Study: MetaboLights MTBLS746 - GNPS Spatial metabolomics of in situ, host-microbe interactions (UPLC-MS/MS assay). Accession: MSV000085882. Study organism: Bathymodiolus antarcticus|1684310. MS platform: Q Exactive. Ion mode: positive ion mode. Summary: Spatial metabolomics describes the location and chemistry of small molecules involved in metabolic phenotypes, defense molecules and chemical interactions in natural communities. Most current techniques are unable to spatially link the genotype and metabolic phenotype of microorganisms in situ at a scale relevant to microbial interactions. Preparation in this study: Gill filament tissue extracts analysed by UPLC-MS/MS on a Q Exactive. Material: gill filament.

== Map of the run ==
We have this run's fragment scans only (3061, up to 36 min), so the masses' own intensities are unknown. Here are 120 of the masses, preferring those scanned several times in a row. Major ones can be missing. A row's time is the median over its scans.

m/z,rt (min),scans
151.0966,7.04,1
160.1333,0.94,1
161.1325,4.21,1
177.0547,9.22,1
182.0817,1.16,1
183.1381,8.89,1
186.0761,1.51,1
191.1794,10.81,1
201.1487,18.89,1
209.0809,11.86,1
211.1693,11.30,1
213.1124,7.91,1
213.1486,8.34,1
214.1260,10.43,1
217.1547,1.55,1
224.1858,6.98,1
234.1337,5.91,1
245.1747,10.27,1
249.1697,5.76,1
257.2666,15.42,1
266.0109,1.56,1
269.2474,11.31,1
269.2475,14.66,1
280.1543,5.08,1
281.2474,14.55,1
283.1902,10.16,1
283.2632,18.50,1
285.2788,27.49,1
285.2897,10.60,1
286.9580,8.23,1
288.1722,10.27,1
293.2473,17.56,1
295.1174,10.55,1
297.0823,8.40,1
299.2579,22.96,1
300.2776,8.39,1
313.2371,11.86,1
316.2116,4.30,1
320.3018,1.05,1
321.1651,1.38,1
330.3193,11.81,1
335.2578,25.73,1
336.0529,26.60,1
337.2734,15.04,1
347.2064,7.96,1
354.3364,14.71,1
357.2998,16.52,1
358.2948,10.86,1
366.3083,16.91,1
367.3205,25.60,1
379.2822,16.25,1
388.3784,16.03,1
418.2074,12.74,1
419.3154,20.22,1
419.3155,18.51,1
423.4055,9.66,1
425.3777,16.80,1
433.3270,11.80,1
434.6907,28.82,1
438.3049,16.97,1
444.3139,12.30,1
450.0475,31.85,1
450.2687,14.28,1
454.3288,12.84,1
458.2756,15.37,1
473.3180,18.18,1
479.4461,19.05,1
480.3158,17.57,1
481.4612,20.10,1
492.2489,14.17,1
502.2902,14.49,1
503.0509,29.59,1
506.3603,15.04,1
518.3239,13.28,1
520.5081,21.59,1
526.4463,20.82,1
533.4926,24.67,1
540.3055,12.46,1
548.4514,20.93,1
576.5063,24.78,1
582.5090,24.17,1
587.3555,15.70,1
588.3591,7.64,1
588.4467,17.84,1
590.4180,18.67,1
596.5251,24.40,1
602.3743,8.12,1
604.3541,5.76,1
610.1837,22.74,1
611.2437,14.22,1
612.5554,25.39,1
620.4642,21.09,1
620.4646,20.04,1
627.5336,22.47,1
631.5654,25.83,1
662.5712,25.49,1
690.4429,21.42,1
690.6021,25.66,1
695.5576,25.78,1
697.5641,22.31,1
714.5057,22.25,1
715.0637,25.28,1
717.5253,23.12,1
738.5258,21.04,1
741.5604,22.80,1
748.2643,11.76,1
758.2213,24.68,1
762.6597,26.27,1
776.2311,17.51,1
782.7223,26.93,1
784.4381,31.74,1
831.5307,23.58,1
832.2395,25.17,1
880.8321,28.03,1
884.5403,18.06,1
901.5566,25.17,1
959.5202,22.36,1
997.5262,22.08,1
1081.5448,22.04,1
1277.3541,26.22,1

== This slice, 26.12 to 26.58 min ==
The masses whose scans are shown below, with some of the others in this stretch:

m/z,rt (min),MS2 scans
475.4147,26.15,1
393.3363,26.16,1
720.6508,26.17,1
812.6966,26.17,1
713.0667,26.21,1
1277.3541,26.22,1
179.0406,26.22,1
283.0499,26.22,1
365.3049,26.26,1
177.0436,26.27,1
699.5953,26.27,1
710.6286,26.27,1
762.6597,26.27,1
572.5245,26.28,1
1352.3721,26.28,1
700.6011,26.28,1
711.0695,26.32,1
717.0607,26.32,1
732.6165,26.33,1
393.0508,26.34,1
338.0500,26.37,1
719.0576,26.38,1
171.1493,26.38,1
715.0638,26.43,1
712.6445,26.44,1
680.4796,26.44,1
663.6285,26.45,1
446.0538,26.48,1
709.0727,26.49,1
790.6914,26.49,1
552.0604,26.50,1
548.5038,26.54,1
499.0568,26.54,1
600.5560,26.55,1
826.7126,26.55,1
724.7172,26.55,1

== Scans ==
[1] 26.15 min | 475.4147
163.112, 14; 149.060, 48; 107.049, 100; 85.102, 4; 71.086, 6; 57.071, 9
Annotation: Likely octadecyl 3-(3-tert-butyl-4-hydroxyphenyl)propanoate, CCCCCCCCCCCCCCCCCCOC(=O)CCc1ccc(O)c(C(C)(C)C)c1 or a close isomer (C31H54O3, [M+H]+). Estimated probability 0.71. Likely class: Fatty Acyls.
Peak formulas, by exact mass:
- 163.112: C11H15O+
- 149.060: C9H9O2+
- 107.049: C7H7O+
- 85.102: C6H13+
- 71.086: C5H11+
- 57.071: C4H9+

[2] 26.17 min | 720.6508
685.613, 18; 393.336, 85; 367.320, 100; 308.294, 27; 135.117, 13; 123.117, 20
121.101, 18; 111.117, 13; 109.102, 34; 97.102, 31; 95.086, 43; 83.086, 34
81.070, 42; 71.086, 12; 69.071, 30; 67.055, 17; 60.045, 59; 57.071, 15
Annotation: Best ion formula, uncertain: C45H86NO5+. Estimated probability 0.84. Likely class: Glycerolipids.
Peak formulas, by exact mass:
- 685.613: C45H81O4+ loss of H2O + NH3
- 135.117: C10H15+
- 123.117: C9H15+
- 121.101: C9H13+
- 111.117: C8H15+
- 109.102: C8H13+
- 97.102: C7H13+
- 95.086: C7H11+
- 83.086: C6H11+
- 81.070: C6H9+
- 71.086: C5H11+
- 69.071: C5H9+
- 67.055: C5H7+
- 57.071: C4H9+

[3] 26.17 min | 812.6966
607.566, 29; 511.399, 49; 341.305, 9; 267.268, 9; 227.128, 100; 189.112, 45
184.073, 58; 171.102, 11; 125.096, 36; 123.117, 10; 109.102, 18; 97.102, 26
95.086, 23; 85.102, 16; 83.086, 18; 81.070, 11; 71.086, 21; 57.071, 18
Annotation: Fragments with one fitting formula: 125.096 C8H13O+, 123.117 C9H15+, 109.102 C8H13+, 97.102 C7H13+, 95.086 C7H11+, 85.102 C6H13+, 83.086 C6H11+, 81.070 C6H9+, 71.086 C5H11+. No confident formula. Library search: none.

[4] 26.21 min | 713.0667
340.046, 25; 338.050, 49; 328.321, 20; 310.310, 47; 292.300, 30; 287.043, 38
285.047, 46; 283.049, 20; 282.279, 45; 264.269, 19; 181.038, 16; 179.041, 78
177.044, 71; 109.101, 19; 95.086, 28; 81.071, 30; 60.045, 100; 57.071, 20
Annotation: Fragments with one fitting formula: 109.101 C8H13+, 95.086 C7H11+, 81.071 C6H9+. No confident formula. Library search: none.

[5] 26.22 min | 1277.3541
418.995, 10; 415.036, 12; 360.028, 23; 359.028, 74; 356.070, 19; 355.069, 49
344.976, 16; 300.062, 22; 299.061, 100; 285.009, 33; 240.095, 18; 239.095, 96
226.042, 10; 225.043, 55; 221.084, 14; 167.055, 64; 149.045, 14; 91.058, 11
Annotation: Likely siloxane background ion. Estimated probability 0.95.

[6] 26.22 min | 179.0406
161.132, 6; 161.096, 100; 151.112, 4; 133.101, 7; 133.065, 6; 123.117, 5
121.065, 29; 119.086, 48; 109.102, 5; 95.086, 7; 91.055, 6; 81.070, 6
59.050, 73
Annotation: No confident formula. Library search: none.

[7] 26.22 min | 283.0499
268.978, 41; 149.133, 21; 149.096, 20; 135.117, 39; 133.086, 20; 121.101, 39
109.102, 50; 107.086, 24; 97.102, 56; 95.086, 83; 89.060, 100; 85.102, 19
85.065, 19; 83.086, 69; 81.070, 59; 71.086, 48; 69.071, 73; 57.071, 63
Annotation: Fragments with one fitting formula: 133.086 C6H13O3+, 107.086 C8H11+, 97.102 C7H13+, 95.086 C7H11+, 89.060 C4H9O2+, 85.102 C6H13+, 85.065 C5H9O+, 83.086 C6H11+, 81.070 C6H9+, 71.086 C5H11+, 69.071 C5H9+, 57.071 C4H9+. No confident formula. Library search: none.

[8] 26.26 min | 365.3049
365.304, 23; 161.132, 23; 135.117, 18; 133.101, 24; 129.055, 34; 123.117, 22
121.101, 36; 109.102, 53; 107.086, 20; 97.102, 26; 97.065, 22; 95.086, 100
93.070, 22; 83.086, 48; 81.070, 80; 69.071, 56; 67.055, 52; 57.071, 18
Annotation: Tentatively the lipid MG 20:2 (C23H42O4, [M+H-H2O]+). Estimated probability 0.70.
Peak formulas, by exact mass:
- 365.304: precursor
- 161.132: C12H17+
- 135.117: C10H15+
- 133.101: C10H13+
- 129.055: C6H9O3+
- 123.117: C9H15+
- 121.101: C9H13+
- 109.102: C8H13+
- 107.086: C8H11+
- 97.102: C7H13+
- 97.065: C6H9O+
- 95.086: C7H11+
- 93.070: C7H9+
- 83.086: C6H11+
- 81.070: C6H9+
- 69.071: C5H9+
- 67.055: C5H7+
- 57.071: C4H9+

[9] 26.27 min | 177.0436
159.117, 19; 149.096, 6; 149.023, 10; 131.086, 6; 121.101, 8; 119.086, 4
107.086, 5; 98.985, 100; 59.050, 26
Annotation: Fragments with one fitting formula: 59.050 C3H7O+. No confident formula. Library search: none.

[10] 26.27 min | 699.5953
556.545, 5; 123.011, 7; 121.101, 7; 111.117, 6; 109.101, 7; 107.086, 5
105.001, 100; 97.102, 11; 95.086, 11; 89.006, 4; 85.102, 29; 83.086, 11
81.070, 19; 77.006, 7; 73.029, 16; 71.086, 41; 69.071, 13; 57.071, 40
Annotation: Ion C42H83O5S+, likely [M+H]+ of C42H82O5S; structure open. Estimated probability 0.86.
Peak formulas, by exact mass:
- 123.011: C3H7O3S+
- 121.101: C9H13+
- 111.117: C8H15+
- 109.101: C8H13+
- 107.086: C8H11+
- 105.001: C3H5O2S+
- 97.102: C7H13+
- 95.086: C7H11+
- 89.006: C3H5OS+
- 85.102: C6H13+
- 83.086: C6H11+
- 81.070: C6H9+
- 77.006: C2H5OS+
- 73.029: C3H5O2+
- 71.086: C5H11+
- 69.071: C5H9+
- 57.071: C4H9+

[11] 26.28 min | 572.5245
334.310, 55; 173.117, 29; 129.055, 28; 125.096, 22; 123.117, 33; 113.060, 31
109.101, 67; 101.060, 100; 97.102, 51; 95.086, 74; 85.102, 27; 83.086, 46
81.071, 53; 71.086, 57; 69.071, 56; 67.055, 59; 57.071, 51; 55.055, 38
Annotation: Best ion formula, uncertain: C34H70NO5+.
Peak formulas, by exact mass:
- 173.117: C9H17O3+
- 129.055: C6H9O3+
- 125.096: C8H13O+
- 123.117: C9H15+
- 113.060: C6H9O2+
- 109.101: C8H13+
- 101.060: C5H9O2+
- 97.102: C7H13+
- 95.086: C7H11+
- 85.102: C6H13+
- 83.086: C6H11+
- 81.071: C6H9+
- 71.086: C5H11+
- 69.071: C5H9+
- 67.055: C5H7+
- 57.071: C4H9+
- 55.055: C4H7+

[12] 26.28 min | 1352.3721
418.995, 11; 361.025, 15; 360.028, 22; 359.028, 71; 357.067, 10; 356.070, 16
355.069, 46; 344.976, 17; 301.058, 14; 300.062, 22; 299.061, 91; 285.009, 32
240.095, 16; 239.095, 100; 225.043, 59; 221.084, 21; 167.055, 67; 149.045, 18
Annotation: Likely siloxane background ion. Estimated probability 0.95.

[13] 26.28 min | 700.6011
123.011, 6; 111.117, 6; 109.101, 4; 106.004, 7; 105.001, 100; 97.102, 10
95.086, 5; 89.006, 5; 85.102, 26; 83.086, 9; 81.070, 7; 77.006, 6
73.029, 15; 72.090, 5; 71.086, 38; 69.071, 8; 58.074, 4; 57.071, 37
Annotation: Fragments with one fitting formula: 111.117 C8H15+, 97.102 C7H13+, 95.086 C7H11+, 85.102 C6H13+, 83.086 C6H11+, 81.070 C6H9+, 73.029 C3H5O2+, 71.086 C5H11+, 69.071 C5H9+. No confident formula. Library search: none.

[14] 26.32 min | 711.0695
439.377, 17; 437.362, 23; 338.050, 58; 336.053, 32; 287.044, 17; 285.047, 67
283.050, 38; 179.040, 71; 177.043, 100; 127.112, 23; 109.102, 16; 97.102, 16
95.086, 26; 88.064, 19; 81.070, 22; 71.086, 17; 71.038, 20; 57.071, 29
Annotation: Fragments with one fitting formula: 127.112 C8H15O+, 109.102 C8H13+, 97.102 C7H13+, 95.086 C7H11+, 81.070 C6H9+, 71.086 C5H11+. No confident formula. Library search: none.

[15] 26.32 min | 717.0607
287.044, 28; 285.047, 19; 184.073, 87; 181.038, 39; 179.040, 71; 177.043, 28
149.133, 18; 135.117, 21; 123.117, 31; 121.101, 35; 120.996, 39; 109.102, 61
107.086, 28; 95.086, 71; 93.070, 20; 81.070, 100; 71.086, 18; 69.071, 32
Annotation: Fragments with one fitting formula: 149.133 C11H17+, 135.117 C10H15+, 123.117 C9H15+, 121.101 C9H13+, 109.102 C8H13+, 107.086 C8H11+, 95.086 C7H11+, 93.070 C7H9+, 81.070 C6H9+, 71.086 C5H11+, 69.071 C5H9+. No confident formula. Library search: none.

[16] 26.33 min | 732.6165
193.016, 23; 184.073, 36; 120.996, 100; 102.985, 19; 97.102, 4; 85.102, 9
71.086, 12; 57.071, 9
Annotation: Fragments with one fitting formula: 85.102 C6H13+, 71.086 C5H11+, 57.071 C4H9+. No confident formula. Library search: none.

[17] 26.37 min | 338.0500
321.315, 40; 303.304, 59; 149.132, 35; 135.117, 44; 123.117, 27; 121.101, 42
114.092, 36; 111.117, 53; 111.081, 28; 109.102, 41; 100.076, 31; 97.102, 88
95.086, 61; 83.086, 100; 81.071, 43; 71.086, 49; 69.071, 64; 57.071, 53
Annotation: Fragments with one fitting formula: 135.117 C10H15+, 123.117 C9H15+, 121.101 C9H13+, 114.092 C6H12NO+, 111.117 C8H15+, 111.081 C7H11O+, 109.102 C8H13+, 100.076 C5H10NO+, 97.102 C7H13+, 95.086 C7H11+, 83.086 C6H11+, 81.071 C6H9+, 71.086 C5H11+, 69.071 C5H9+. No confident formula. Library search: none.

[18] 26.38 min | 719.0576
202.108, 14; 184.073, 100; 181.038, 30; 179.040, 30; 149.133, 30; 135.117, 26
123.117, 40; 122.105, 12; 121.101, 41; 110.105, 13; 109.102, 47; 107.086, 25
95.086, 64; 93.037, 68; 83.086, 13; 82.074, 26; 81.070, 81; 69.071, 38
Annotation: Fragments with one fitting formula: 149.133 C11H17+, 135.117 C10H15+, 123.117 C9H15+, 121.101 C9H13+, 109.102 C8H13+, 107.086 C8H11+, 95.086 C7H11+, 83.086 C6H11+, 81.070 C6H9+, 69.071 C5H9+. No confident formula. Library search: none.

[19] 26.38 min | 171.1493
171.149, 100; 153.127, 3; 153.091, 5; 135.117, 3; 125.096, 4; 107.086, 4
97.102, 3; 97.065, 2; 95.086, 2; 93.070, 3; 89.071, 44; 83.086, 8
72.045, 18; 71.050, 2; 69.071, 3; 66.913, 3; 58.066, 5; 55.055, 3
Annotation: Tentatively 3-Cyclohexyl-1,1-dimethylurea, CN(C)C(=O)NC1CCCCC1 or a related isomer (C9H18N2O, [M+H]+). Estimated probability 0.53.
Peak formulas, by exact mass:
- 171.149: precursor
- 125.096: C8H13O+ loss of CH6N2
- 107.086: C8H11+
- 97.102: C7H13+ loss of C2H6N2O
- 97.065: C6H9O+ loss of C3H10N2
- 95.086: C7H11+ loss of C2H8N2O
- 93.070: C7H9+
- 89.071: C3H9N2O+ loss of C6H10
- 83.086: C6H11+ loss of C3H8N2O
- 72.045: C3H6NO+ loss of C6H13N
- 71.050: C4H7O+ loss of C5H12N2
- 69.071: C5H9+ loss of C4H10N2O
- 58.066: C3H8N+ loss of C6H11NO
- 55.055: C4H7+ loss of C5H12N2O
Possible structures for C9H18N2O [M+H]+ (probability):
- 3-Cyclohexyl-1,1-dimethylurea, CN(C)C(=O)NC1CCCCC1, p=0.30
- not listed, p=0.70

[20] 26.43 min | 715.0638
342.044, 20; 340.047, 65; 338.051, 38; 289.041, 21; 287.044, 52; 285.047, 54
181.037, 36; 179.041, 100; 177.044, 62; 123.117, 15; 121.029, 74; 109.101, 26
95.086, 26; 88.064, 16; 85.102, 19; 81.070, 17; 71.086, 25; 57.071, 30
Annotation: Fragments with one fitting formula: 123.117 C9H15+, 109.101 C8H13+, 95.086 C7H11+, 85.102 C6H13+, 81.070 C6H9+, 71.086 C5H11+. No confident formula. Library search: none.

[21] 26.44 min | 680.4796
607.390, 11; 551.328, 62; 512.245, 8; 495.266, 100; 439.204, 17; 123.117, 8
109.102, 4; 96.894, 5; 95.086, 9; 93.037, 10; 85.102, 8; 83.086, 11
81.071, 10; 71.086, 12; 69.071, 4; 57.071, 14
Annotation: Fragments with one fitting formula: 123.117 C9H15+, 95.086 C7H11+, 85.102 C6H13+, 83.086 C6H11+, 81.071 C6H9+, 71.086 C5H11+, 57.071 C4H9+. No confident formula. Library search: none.

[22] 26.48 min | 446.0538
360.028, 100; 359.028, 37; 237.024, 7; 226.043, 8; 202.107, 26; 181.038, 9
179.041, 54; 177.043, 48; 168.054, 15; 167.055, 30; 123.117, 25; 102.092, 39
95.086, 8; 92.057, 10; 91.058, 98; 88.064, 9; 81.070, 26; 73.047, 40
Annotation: Fragments with one fitting formula: 123.117 C9H15+, 102.092 C5H12NO+, 95.086 C7H11+, 81.070 C6H9+. No confident formula. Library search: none.

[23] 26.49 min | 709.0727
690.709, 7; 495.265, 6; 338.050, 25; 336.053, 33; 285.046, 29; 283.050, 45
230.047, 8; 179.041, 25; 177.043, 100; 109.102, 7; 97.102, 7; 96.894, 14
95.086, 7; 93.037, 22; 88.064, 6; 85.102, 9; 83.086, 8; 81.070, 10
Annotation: Fragments with one fitting formula: 109.102 C8H13+, 97.102 C7H13+, 95.086 C7H11+, 85.102 C6H13+, 83.086 C6H11+, 81.070 C6H9+. No confident formula. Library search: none.

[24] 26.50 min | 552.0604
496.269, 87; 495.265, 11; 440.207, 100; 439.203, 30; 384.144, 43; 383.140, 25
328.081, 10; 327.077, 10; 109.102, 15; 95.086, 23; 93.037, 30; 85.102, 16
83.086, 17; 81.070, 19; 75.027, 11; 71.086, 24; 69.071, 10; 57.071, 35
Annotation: Fragments with one fitting formula: 109.102 C8H13+, 95.086 C7H11+, 85.102 C6H13+, 83.086 C6H11+, 81.070 C6H9+, 71.086 C5H11+, 69.071 C5H9+. No confident formula. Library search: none.

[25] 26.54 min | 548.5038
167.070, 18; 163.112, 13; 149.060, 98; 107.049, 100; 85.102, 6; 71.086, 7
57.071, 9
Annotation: Likely Irganox 1076, CCCCCCCCCCCCCCCCCCOC(=O)CCc1cc(C(C)(C)C)c(O)c(C(C)(C)C)c1 or a close isomer (C35H62O3, [M+NH4]+). Estimated probability 0.83. Likely class: Fatty Acyls.
Peak formulas, by exact mass:
- 167.070: C9H11O3+
- 163.112: C11H15O+
- 149.060: C9H9O2+
- 107.049: C7H7O+
- 85.102: C6H13+
- 71.086: C5H11+
- 57.071: C4H9+

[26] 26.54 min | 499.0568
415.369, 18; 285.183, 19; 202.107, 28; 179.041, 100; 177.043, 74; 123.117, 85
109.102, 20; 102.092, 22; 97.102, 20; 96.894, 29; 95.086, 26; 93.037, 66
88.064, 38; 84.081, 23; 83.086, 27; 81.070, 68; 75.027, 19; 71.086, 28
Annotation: Fragments with one fitting formula: 123.117 C9H15+, 109.102 C8H13+, 102.092 C5H12NO+, 97.102 C7H13+, 95.086 C7H11+, 84.081 C5H10N+, 83.086 C6H11+, 81.070 C6H9+, 71.086 C5H11+. Tentative formulas, best first: C24H16N2NaO7S+, score 0.19. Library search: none.

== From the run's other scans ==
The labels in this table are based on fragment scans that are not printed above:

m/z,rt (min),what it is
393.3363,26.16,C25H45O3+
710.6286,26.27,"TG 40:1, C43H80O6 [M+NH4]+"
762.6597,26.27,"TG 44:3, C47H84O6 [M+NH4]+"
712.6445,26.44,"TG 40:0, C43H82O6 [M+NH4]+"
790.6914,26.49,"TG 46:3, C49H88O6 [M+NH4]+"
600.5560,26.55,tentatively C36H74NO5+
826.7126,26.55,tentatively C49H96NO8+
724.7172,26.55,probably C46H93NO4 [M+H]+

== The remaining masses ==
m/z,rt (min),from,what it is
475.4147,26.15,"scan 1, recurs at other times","likely octadecyl 3-(3-tert-butyl-4-hydroxyphenyl)propanoate or an isomer, C31H54O3 [M+H]+, usually a lab contaminant (perhaps background, or a peak's tail)"
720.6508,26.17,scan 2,tentatively C45H86NO5+
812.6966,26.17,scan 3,unassigned
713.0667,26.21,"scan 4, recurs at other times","unassigned (perhaps background, or a peak's tail)"
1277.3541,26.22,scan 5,probably a siloxane background ion
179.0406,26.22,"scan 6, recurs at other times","unassigned (perhaps background, or a peak's tail)"
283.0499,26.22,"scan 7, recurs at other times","unassigned (perhaps background, or a peak's tail)"
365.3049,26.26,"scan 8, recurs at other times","tentatively MG 20:2, C23H42O4 [M+H-H2O]+ (perhaps background, or a peak's tail)"
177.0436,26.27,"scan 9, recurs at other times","unassigned (perhaps background, or a peak's tail)"
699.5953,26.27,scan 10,probably C42H82O5S [M+H]+
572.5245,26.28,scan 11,tentatively C34H70NO5+
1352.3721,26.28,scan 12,probably a siloxane background ion
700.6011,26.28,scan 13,unassigned
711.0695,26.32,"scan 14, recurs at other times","unassigned (perhaps background, or a peak's tail)"
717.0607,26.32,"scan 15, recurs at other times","unassigned (perhaps background, or a peak's tail)"
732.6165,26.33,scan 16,unassigned
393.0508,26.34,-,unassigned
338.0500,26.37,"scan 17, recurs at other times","unassigned (perhaps background, or a peak's tail)"
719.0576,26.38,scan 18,unassigned
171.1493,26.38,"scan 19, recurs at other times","tentatively 3-Cyclohexyl-1,1-dimethylurea or an isomer, C9H18N2O [M+H]+ (perhaps background, or a peak's tail)"
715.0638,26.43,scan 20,unassigned
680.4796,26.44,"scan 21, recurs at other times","unassigned (perhaps background, or a peak's tail)"
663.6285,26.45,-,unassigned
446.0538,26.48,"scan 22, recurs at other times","unassigned (perhaps background, or a peak's tail)"
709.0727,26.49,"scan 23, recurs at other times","unassigned (perhaps background, or a peak's tail)"
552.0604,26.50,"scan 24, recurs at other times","unassigned (perhaps background, or a peak's tail)"
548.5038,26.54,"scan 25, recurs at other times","likely Irganox 1076 or an isomer, C35H62O3 [M+NH4]+, usually a lab contaminant (perhaps background, or a peak's tail)"
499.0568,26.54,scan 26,unassigned